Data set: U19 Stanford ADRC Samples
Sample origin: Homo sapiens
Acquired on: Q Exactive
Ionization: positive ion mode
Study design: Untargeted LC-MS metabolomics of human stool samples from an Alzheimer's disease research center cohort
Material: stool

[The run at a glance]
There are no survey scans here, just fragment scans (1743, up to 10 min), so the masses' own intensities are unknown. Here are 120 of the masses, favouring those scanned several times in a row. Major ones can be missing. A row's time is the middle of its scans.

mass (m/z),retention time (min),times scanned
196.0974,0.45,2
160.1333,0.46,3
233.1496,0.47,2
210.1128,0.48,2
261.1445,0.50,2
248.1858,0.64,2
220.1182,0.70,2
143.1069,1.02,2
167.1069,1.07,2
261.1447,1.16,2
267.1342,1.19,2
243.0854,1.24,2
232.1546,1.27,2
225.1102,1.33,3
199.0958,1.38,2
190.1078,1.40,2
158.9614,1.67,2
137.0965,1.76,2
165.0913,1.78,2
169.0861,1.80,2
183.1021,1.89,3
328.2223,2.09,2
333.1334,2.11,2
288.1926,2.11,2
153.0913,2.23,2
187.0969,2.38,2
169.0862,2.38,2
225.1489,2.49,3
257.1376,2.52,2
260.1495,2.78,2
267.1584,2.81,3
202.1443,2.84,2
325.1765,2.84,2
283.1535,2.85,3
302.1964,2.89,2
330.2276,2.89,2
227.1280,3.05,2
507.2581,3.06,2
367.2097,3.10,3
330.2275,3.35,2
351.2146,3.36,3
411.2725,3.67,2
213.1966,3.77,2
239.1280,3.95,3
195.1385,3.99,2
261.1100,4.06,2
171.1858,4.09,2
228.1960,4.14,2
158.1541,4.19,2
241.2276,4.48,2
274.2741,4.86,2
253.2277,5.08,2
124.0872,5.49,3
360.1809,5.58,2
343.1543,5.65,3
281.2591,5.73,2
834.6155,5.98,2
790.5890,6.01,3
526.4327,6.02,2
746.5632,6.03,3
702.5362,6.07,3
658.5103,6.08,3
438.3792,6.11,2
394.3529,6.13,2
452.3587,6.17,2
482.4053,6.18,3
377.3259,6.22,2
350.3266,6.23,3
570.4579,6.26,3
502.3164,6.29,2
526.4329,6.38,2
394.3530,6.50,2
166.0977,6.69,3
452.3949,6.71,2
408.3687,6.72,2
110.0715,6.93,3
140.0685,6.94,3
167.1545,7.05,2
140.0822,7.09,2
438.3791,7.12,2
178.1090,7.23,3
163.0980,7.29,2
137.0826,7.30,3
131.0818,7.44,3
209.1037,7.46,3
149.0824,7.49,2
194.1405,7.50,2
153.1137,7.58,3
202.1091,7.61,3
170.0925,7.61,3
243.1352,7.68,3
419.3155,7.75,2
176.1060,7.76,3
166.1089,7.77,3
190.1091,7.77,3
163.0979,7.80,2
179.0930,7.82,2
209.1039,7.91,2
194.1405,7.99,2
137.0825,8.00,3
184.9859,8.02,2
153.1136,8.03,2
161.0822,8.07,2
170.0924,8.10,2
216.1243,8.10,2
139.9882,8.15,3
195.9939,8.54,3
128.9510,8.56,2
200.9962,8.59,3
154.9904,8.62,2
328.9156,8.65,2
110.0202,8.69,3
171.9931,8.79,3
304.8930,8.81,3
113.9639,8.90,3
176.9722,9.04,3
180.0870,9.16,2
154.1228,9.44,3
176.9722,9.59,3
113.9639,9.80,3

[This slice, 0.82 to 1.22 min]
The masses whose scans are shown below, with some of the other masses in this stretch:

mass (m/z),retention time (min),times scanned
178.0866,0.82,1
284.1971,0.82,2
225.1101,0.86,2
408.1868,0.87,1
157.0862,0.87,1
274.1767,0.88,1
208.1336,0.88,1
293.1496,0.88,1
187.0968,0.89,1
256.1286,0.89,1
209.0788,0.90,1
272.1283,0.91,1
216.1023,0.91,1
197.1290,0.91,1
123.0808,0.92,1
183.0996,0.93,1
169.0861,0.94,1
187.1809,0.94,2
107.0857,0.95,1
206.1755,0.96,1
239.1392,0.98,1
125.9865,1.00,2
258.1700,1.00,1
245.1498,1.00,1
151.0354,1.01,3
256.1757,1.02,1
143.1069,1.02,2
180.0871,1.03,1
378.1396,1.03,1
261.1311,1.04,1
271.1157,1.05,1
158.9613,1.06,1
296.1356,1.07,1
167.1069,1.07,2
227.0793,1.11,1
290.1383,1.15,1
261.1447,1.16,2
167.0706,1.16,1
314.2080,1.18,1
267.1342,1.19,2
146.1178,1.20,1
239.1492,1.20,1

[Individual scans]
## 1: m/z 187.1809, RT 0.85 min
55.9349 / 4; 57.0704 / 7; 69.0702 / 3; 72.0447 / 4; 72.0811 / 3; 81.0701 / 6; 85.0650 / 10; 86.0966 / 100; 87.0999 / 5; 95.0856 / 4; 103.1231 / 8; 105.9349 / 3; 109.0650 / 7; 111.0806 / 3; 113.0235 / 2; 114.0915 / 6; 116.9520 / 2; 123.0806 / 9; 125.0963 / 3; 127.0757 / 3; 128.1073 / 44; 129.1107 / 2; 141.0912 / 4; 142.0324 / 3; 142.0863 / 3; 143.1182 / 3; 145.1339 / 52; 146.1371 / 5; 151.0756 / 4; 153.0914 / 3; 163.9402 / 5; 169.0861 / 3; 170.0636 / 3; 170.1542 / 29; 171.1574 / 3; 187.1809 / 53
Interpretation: C10H23N2O+; most likely C10H22N2O as [M+H]+. No structure assigned.
Peak formulas, by exact mass:
- 187.1809 precursor
- 170.1542 C10H20NO+ loss of NH3
- 145.1339 C7H17N2O+ loss of C3H6
- 128.1073 C7H14NO+ loss of C3H9N
- 114.0915 C6H12NO+ loss of C4H11N
- 103.1231 C5H15N2+ loss of C5H8O
- 95.0856 C7H11+
- 86.0966 C5H12N+
- 85.0650 C5H9O+
- 81.0701 C6H9+
- 57.0704 C4H9+

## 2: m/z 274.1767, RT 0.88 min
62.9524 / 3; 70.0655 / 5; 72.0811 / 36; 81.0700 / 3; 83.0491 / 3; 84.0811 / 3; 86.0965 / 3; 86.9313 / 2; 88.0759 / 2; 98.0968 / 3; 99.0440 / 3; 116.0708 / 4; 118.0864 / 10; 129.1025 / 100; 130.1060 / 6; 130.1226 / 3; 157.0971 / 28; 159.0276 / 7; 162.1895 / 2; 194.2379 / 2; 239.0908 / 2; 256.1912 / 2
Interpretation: C12H24N3O4+; most likely C12H23N3O4 as [M+H]+. No structure assigned.
Peak formulas, by exact mass:
- 157.0971 C7H13N2O2+
- 129.1025 C6H13N2O+
- 118.0864 C5H12NO2+
- 116.0708 C5H10NO2+
- 72.0811 C4H10N+
- 70.0655 C4H8N+
Structure candidates for C12H23N3O4 [M+H]+, most likely first:
- Gly-Val-Val, CC(C)C(NC(=O)C(NC(=O)CN)C(C)C)C(=O)O: 45%
- Val-Gly-Val, CC(C)C(N)C(=O)NCC(=O)NC(C(=O)O)C(C)C: 5%
- not listed: 50%

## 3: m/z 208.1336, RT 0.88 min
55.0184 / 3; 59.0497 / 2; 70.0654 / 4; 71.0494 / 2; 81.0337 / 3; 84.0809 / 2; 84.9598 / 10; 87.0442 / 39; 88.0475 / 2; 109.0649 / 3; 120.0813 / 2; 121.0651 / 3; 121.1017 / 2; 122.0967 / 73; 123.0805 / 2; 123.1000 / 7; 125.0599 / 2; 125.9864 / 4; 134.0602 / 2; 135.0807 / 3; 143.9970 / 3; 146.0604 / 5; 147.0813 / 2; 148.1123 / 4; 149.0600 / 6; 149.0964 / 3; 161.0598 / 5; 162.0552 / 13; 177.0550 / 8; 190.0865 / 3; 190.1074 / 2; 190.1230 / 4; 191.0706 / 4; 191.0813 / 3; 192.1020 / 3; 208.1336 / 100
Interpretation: Ion formula C12H18NO2+; adduct and structure open.
Peak formulas, by exact mass:
- 208.1336 precursor
- 192.1020 C11H14NO2+ loss of CH4
- 190.1230 C12H16NO+ loss of H2O
- 149.0964 C10H13O+ loss of C2H5NO
- 149.0600 C9H9O2+ loss of C3H9N
- 148.1123 C10H14N+ loss of C2H4O2
- 146.0604 C9H8NO+
- 122.0967 C8H12N+ loss of C4H6O2
- 121.0651 C8H9O+ loss of C4H9NO
- 109.0649 C7H9O+ loss of C5H9NO
- 87.0442 C4H7O2+
- 81.0337 C5H5O+
- 70.0654 C4H8N+
- 55.0184 C3H3O+
Structure candidates for C12H18NO2 [M]+, most likely first:
- 4-(2,4,6-trimethylpyridin-1-ium-1-yl)butanoic acid, Cc1cc(C)[n+](CCCC(=O)O)c(C)c1: 21%
- not listed: 79%

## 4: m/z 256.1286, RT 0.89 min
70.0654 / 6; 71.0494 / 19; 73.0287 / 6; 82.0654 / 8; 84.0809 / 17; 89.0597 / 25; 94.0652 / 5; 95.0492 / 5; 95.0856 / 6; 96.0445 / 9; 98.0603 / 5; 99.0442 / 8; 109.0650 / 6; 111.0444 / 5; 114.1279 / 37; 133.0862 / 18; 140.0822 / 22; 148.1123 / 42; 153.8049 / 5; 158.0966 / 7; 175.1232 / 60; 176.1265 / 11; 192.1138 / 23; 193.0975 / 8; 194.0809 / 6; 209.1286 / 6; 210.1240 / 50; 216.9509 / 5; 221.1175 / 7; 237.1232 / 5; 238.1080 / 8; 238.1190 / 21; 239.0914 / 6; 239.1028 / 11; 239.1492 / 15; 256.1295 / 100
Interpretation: C11H18N3O4+; most likely C11H17N3O4 as [M+H]+. No structure assigned. This scan alone may not settle the call.
Peak formulas, by exact mass:
- 256.1295 precursor
- 239.1028 C11H15N2O4+ loss of NH3
- 238.1190 C11H16N3O3+ loss of H2O
- 210.1240 C10H16N3O2+ loss of CH2O2
- 194.0809 C10H12NO3+ loss of CH6N2O
- 193.0975 C10H13N2O2+ loss of CH5NO2
- 192.1138 C10H14N3O+ loss of CH2O2 + H2O
- 148.1123 C10H14N+
- 140.0822 C6H10N3O+
- 133.0862 C6H13O3+
- 114.1279 C7H16N+
- 111.0444 C6H7O2+
- 109.0650 C7H9O+
- 99.0442 C5H7O2+
- 98.0603 C5H8NO+
- 96.0445 C5H6NO+
- 95.0856 C7H11+
- 95.0492 C6H7O+
- 94.0652 C6H8N+
- 89.0597 C4H9O2+
- 84.0809 C5H10N+
- 82.0654 C5H8N+
- 73.0287 C3H5O2+
- 71.0494 C4H7O+
- 70.0654 C4H8N+

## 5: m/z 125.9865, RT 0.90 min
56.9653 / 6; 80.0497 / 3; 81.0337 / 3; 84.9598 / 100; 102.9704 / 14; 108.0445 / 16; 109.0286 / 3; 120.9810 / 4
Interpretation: Reads as calcium adduct ion (CaC3H4NO2+).

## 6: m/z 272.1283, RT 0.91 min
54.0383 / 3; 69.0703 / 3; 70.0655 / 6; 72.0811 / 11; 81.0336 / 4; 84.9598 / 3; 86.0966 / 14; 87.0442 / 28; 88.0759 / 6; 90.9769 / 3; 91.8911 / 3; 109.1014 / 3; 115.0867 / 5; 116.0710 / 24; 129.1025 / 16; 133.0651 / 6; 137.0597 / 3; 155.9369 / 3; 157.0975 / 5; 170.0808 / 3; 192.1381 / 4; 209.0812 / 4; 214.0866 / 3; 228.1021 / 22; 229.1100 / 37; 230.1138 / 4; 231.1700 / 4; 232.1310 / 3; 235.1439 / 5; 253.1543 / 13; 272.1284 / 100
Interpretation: C16H18NO3+; most likely C16H17NO3 as [M+H]+. No structure assigned.
Peak formulas, by exact mass:
- 272.1284 precursor
- 229.1100 C14H15NO2+•
- 228.1021 C14H14NO2+ loss of C2H4O
- 214.0866 C13H12NO2+ loss of C3H6O
- 170.0808 C8H12NO3+
- 137.0597 C8H9O2+
- 133.0651 C9H9O+
- 116.0710 C5H10NO2+
- 109.1014 C8H13+
- 88.0759 C4H10NO+
- 87.0442 C4H7O2+
- 86.0966 C5H12N+
- 81.0336 C5H5O+
- 72.0811 C4H10N+
- 70.0655 C4H8N+
- 69.0703 C5H9+

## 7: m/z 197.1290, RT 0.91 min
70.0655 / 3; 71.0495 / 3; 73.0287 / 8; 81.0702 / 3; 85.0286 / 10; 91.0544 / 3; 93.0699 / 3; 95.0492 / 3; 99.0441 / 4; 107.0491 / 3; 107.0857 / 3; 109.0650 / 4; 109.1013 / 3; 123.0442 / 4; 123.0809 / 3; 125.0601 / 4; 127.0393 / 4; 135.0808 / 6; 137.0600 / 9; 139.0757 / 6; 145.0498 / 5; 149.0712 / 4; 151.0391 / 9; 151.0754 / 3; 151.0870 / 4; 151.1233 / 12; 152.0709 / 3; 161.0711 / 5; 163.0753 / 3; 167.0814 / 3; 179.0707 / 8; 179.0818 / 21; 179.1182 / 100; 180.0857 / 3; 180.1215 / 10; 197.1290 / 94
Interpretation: Ion formula C10H17N2O2+; adduct and structure open.
Peak formulas, by exact mass:
- 197.1290 precursor
- 179.1182 C10H15N2O+ loss of H2O
- 151.1233 C9H15N2+ loss of CH2O2
- 139.0757 C8H11O2+ loss of C2H6N2
- 137.0600 C8H9O2+ loss of C2H8N2
- 135.0808 C9H11O+ loss of CH6N2O
- 125.0601 C7H9O2+ loss of C3H8N2
- 85.0286 C4H5O2+
- 73.0287 C3H5O2+

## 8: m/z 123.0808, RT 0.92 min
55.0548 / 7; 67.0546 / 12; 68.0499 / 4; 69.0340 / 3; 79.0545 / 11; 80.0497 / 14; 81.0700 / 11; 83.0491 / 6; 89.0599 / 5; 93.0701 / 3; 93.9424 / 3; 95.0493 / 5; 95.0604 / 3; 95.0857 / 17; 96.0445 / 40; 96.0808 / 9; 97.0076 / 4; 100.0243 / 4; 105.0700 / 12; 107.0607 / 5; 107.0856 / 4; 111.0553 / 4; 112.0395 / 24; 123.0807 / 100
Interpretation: Ion formula C8H11O+; adduct and structure open.

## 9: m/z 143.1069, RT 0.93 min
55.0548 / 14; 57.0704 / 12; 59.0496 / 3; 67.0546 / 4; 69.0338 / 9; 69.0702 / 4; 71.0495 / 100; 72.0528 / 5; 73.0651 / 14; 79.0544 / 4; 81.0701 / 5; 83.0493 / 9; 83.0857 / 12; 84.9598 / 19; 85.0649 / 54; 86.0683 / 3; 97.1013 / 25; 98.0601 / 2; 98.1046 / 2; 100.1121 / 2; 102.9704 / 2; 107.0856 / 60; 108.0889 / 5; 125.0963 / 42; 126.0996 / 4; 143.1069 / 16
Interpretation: Ion formula C8H15O2+; adduct and structure open.
Peak formulas, by exact mass:
- 143.1069 precursor
- 125.0963 C8H13O+ loss of H2O
- 107.0856 C8H11+ loss of 2 H2O
- 97.1013 C7H13+ loss of CH2O2
- 85.0649 C5H9O+ loss of C3H6O
- 83.0857 C6H11+ loss of C2H4O2
- 83.0493 C5H7O+ loss of C3H8O
- 81.0701 C6H9+ loss of C2H6O2
- 79.0544 C6H7+
- 73.0651 C4H9O+ loss of C4H6O
- 71.0495 C4H7O+ loss of C4H8O
- 69.0338 C4H5O+ loss of C4H10O
- 67.0546 C5H7+ loss of C3H8O2
- 57.0704 C4H9+ loss of C4H6O2
- 55.0548 C4H7+ loss of C4H8O2

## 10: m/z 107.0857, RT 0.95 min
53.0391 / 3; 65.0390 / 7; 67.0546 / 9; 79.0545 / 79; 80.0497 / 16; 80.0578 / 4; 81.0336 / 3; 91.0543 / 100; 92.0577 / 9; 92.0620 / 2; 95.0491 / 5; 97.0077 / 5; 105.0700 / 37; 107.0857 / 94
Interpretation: Ion formula C8H11+; adduct and structure open.
Peak formulas, by exact mass:
- 107.0857 precursor
- 91.0543 C7H7+ loss of CH4
- 79.0545 C6H7+ loss of C2H4
- 67.0546 C5H7+ loss of C3H4
- 65.0390 C5H5+ loss of C3H6

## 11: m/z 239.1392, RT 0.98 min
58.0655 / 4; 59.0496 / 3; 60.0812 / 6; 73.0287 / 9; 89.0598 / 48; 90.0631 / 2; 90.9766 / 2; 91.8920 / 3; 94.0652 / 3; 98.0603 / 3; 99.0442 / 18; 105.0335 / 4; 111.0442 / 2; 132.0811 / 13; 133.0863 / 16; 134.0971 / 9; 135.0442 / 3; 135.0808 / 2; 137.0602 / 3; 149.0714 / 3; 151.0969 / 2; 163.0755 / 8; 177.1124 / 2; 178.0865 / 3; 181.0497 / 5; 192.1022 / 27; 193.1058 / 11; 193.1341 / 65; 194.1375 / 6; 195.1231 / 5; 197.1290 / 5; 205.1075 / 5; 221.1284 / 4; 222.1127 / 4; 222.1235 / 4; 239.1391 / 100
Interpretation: Ion formula C12H19N2O3+; adduct and structure open.
Peak formulas, by exact mass:
- 239.1391 precursor
- 222.1127 C12H16NO3+ loss of NH3
- 221.1284 C12H17N2O2+ loss of H2O
- 197.1290 C10H17N2O2+ loss of C2H2O
- 193.1341 C11H17N2O+ loss of CH2O2
- 192.1022 C11H14NO2+ loss of CH5NO
- 178.0865 C10H12NO2+ loss of C2H7NO
- 163.0755 C10H11O2+ loss of C2H8N2O
- 149.0714 C8H9N2O+ loss of C4H10O2
- 137.0602 C8H9O2+
- 134.0971 C9H12N+
- 132.0811 C9H10N+
- 105.0335 C7H5O+
- 99.0442 C5H7O2+
- 73.0287 C3H5O2+
- 60.0812 C3H10N+
- 59.0496 C3H7O+
- 58.0655 C3H8N+

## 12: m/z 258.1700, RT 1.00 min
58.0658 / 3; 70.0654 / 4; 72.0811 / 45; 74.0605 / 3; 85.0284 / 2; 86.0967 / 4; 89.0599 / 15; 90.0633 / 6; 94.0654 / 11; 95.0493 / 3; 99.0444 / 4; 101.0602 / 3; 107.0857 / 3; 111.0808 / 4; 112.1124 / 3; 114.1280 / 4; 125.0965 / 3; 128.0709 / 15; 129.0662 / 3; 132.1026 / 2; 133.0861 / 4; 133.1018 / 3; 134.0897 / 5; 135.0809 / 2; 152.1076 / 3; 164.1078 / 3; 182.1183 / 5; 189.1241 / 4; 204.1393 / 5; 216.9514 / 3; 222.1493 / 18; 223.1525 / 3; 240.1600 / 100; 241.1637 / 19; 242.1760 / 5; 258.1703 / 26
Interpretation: C13H24NO4+; most likely C13H23NO4 as [M+H]+. No structure assigned.
Peak formulas, by exact mass:
- 258.1703 precursor
- 240.1600 C13H22NO3+ loss of H2O
- 222.1493 C13H20NO2+ loss of 2 H2O
- 204.1393 C13H18NO+ loss of 3 H2O
- 182.1183 C10H16NO2+ loss of C3H8O2
- 128.0709 C6H10NO2+
- 94.0654 C6H8N+
- 89.0599 C4H9O2+
- 86.0967 C5H12N+
- 72.0811 C4H10N+

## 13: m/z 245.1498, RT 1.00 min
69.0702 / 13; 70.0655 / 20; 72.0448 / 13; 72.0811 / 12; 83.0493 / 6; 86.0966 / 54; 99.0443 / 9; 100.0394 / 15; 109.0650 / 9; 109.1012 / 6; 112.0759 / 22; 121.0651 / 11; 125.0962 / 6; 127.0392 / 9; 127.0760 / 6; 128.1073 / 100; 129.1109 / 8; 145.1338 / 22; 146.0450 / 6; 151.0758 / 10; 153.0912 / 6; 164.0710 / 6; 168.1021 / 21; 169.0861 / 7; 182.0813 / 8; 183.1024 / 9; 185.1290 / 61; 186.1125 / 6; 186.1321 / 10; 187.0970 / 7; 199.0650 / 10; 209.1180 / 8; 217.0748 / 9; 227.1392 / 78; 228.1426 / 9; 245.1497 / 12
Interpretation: C11H21N2O4+; most likely C11H20N2O4 as [M+H]+. No structure assigned.
Peak formulas, by exact mass:
- 245.1497 precursor
- 227.1392 C11H19N2O3+ loss of H2O
- 187.0970 C9H15O4+ loss of C2H6N2
- 186.1125 C9H16NO3+ loss of C2H5NO
- 185.1290 C9H17N2O2+ loss of C2H4O2
- 183.1024 C10H15O3+ loss of CH6N2O
- 182.0813 C9H12NO3+
- 169.0861 C9H13O3+ loss of C2H8N2O
- 168.1021 C9H14NO2+ loss of C2H7NO2
- 164.0710 C9H10NO2+
- 153.0912 C9H13O2+ loss of C2H8N2O2
- 151.0758 C9H11O2+
- 146.0450 C5H8NO4+ loss of C6H13N
- 145.1338 C7H17N2O+
- 128.1073 C7H14NO+
- 127.0760 C7H11O2+
- 127.0392 C6H7O3+
- 125.0962 C8H13O+
- 121.0651 C8H9O+
- 112.0759 C6H10NO+
- 109.1012 C8H13+
- 109.0650 C7H9O+
- 100.0394 C4H6NO2+
- 99.0443 C5H7O2+
- 86.0966 C5H12N+
- 83.0493 C5H7O+
- 72.0811 C4H10N+
- 72.0448 C3H6NO+
- 70.0655 C4H8N+
- 69.0702 C5H9+
Structure candidates for C11H20N2O4 [M+H]+, most likely first:
- CC(=O)NCCCCCNC(=O)CCC(=O)O (in silico): 22%
- not listed: 78%

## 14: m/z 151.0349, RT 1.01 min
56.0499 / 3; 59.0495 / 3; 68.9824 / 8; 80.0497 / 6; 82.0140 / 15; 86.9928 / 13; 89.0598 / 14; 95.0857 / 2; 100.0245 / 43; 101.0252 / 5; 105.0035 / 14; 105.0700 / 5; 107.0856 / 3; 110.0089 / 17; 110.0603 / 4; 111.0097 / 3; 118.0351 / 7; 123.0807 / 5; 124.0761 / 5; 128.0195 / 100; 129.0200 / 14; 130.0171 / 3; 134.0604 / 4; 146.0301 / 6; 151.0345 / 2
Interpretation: Reads as magnesium adduct ion (MgC5H7N2O2+).

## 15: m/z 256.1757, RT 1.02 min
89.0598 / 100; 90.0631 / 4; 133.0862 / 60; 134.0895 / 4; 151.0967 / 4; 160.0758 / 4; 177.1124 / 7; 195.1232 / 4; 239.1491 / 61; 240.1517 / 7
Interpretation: pentaethylene glycol, OCCOCCOCCOCCOCCO; C10H22O6, [M+NH4]+. No standard was run. Likely class: Organooxygen compounds.
Peak formulas, by exact mass:
- 239.1491 C10H23O6+ loss of NH3
- 177.1124 C8H17O4+
- 151.0967 C6H15O4+
- 133.0862 C6H13O3+
- 89.0598 C4H9O2+
Structure candidates for C10H22O6 [M+NH4]+, most likely first:
- pentaethylene glycol, OCCOCCOCCOCCOCCO: 91%
- not listed: 9%

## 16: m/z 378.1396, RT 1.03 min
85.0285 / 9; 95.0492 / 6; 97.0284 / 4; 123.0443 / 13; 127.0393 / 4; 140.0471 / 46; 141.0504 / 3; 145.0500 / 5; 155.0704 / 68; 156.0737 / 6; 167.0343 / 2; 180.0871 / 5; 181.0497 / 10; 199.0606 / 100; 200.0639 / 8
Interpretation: [M+NH4]+ of C15H20O10: Glucosyringic acid, COc1cc(C(=O)O)cc(OC)c1OC1OC(CO)C(O)C(O)C1O, or an isomer much like it.
Peak formulas, by exact mass:
- 199.0606 C9H11O5+
- 181.0497 C9H9O4+
- 180.0871 C6H14NO5+
- 155.0704 C8H11O3+
- 145.0500 C6H9O4+
- 140.0471 C7H8O3+•
- 123.0443 C7H7O2+
- 95.0492 C6H7O+
- 85.0285 C4H5O2+
Structure candidates for C15H20O10 [M+NH4]+, most likely first:
- Glucosyringic acid, COc1cc(C(=O)O)cc(OC)c1OC1OC(CO)C(O)C(O)C1O: 40%
- Benzoic acid + 1O, 2MeO, O-Hex, COc1cc(C(=O)OC2OC(CO)C(O)C(O)C2O)cc(OC)c1O: 12%
- not listed: 48%

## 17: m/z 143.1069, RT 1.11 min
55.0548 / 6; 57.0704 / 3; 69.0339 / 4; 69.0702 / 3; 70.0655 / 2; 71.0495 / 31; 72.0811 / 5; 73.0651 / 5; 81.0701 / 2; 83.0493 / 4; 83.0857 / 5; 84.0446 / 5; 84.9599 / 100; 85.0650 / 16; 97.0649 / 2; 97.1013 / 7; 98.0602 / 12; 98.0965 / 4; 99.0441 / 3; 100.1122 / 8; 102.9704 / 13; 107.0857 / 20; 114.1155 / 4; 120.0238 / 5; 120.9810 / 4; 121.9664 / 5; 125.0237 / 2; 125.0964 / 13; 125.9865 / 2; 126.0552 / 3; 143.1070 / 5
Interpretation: C8H15O2+; most likely C8H14O2 as [M+H]+. No structure assigned. Much of the strong signal is not assigned to this ion.

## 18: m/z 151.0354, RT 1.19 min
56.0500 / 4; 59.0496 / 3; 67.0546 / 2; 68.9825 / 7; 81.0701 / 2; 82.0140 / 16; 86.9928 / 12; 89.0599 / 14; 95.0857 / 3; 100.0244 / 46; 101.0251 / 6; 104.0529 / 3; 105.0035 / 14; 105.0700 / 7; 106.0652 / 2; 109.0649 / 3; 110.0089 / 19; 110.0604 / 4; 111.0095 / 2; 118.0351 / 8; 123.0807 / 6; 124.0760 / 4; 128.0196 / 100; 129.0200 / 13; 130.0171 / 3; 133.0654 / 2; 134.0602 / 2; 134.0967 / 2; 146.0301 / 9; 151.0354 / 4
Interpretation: Reads as magnesium adduct ion (MgC5H7N2O2+).

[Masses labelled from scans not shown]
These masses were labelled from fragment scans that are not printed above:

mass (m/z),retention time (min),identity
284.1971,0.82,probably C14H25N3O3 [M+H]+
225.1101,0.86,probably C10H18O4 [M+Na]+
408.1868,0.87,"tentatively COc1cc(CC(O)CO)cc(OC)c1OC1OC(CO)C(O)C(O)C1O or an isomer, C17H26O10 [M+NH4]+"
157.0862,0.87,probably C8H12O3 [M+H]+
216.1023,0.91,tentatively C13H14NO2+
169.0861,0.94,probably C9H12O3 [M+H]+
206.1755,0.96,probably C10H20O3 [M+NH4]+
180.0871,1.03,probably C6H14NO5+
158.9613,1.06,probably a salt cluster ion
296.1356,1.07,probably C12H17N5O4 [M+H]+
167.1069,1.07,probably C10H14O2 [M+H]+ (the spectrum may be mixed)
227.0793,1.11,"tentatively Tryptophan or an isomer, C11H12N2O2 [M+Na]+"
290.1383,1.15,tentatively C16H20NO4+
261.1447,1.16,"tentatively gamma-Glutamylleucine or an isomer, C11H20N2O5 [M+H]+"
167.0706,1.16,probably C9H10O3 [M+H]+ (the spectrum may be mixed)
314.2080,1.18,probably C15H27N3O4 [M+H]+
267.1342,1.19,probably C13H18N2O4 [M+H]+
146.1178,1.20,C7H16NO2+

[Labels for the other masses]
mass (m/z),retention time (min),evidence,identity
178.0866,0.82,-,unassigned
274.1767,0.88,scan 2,probably C12H23N3O4 [M+H]+
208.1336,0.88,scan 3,C12H18NO2+
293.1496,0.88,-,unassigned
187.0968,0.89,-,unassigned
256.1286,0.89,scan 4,probably C11H17N3O4 [M+H]+
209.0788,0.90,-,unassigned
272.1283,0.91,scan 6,probably C16H17NO3 [M+H]+
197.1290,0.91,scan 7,C10H17N2O2+
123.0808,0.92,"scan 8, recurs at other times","probably C8H11O+ (perhaps background, or a peak's tail)"
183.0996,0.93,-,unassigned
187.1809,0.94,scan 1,probably C10H22N2O [M+H]+
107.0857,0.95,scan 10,C8H11+
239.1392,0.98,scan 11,C12H19N2O3+
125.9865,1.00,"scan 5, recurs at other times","probably a calcium adduct ion (perhaps background, or a peak's tail)"
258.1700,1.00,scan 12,probably C13H23NO4 [M+H]+
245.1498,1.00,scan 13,probably C11H20N2O4 [M+H]+
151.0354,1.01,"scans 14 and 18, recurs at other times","probably a magnesium adduct ion (perhaps background, or a peak's tail)"
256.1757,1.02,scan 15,"pentaethylene glycol, C10H22O6 [M+NH4]+, usually a lab contaminant"
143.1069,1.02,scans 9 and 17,probably C8H14O2 [M+H]+ (the spectrum may be mixed)
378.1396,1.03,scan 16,"Glucosyringic acid or an isomer, C15H20O10 [M+NH4]+"
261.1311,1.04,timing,"probably [M+Na]+ of the molecule that gives 256.1757 (pentaethylene glycol), usually a lab contaminant"
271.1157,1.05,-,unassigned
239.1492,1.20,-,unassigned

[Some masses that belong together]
- At 1.02 min, 2 masses probably come from one molecule, pentaethylene glycol (C10H22O6), usually a lab contaminant: 256.1757 [M+NH4]+ and 261.1311 [M+Na]+.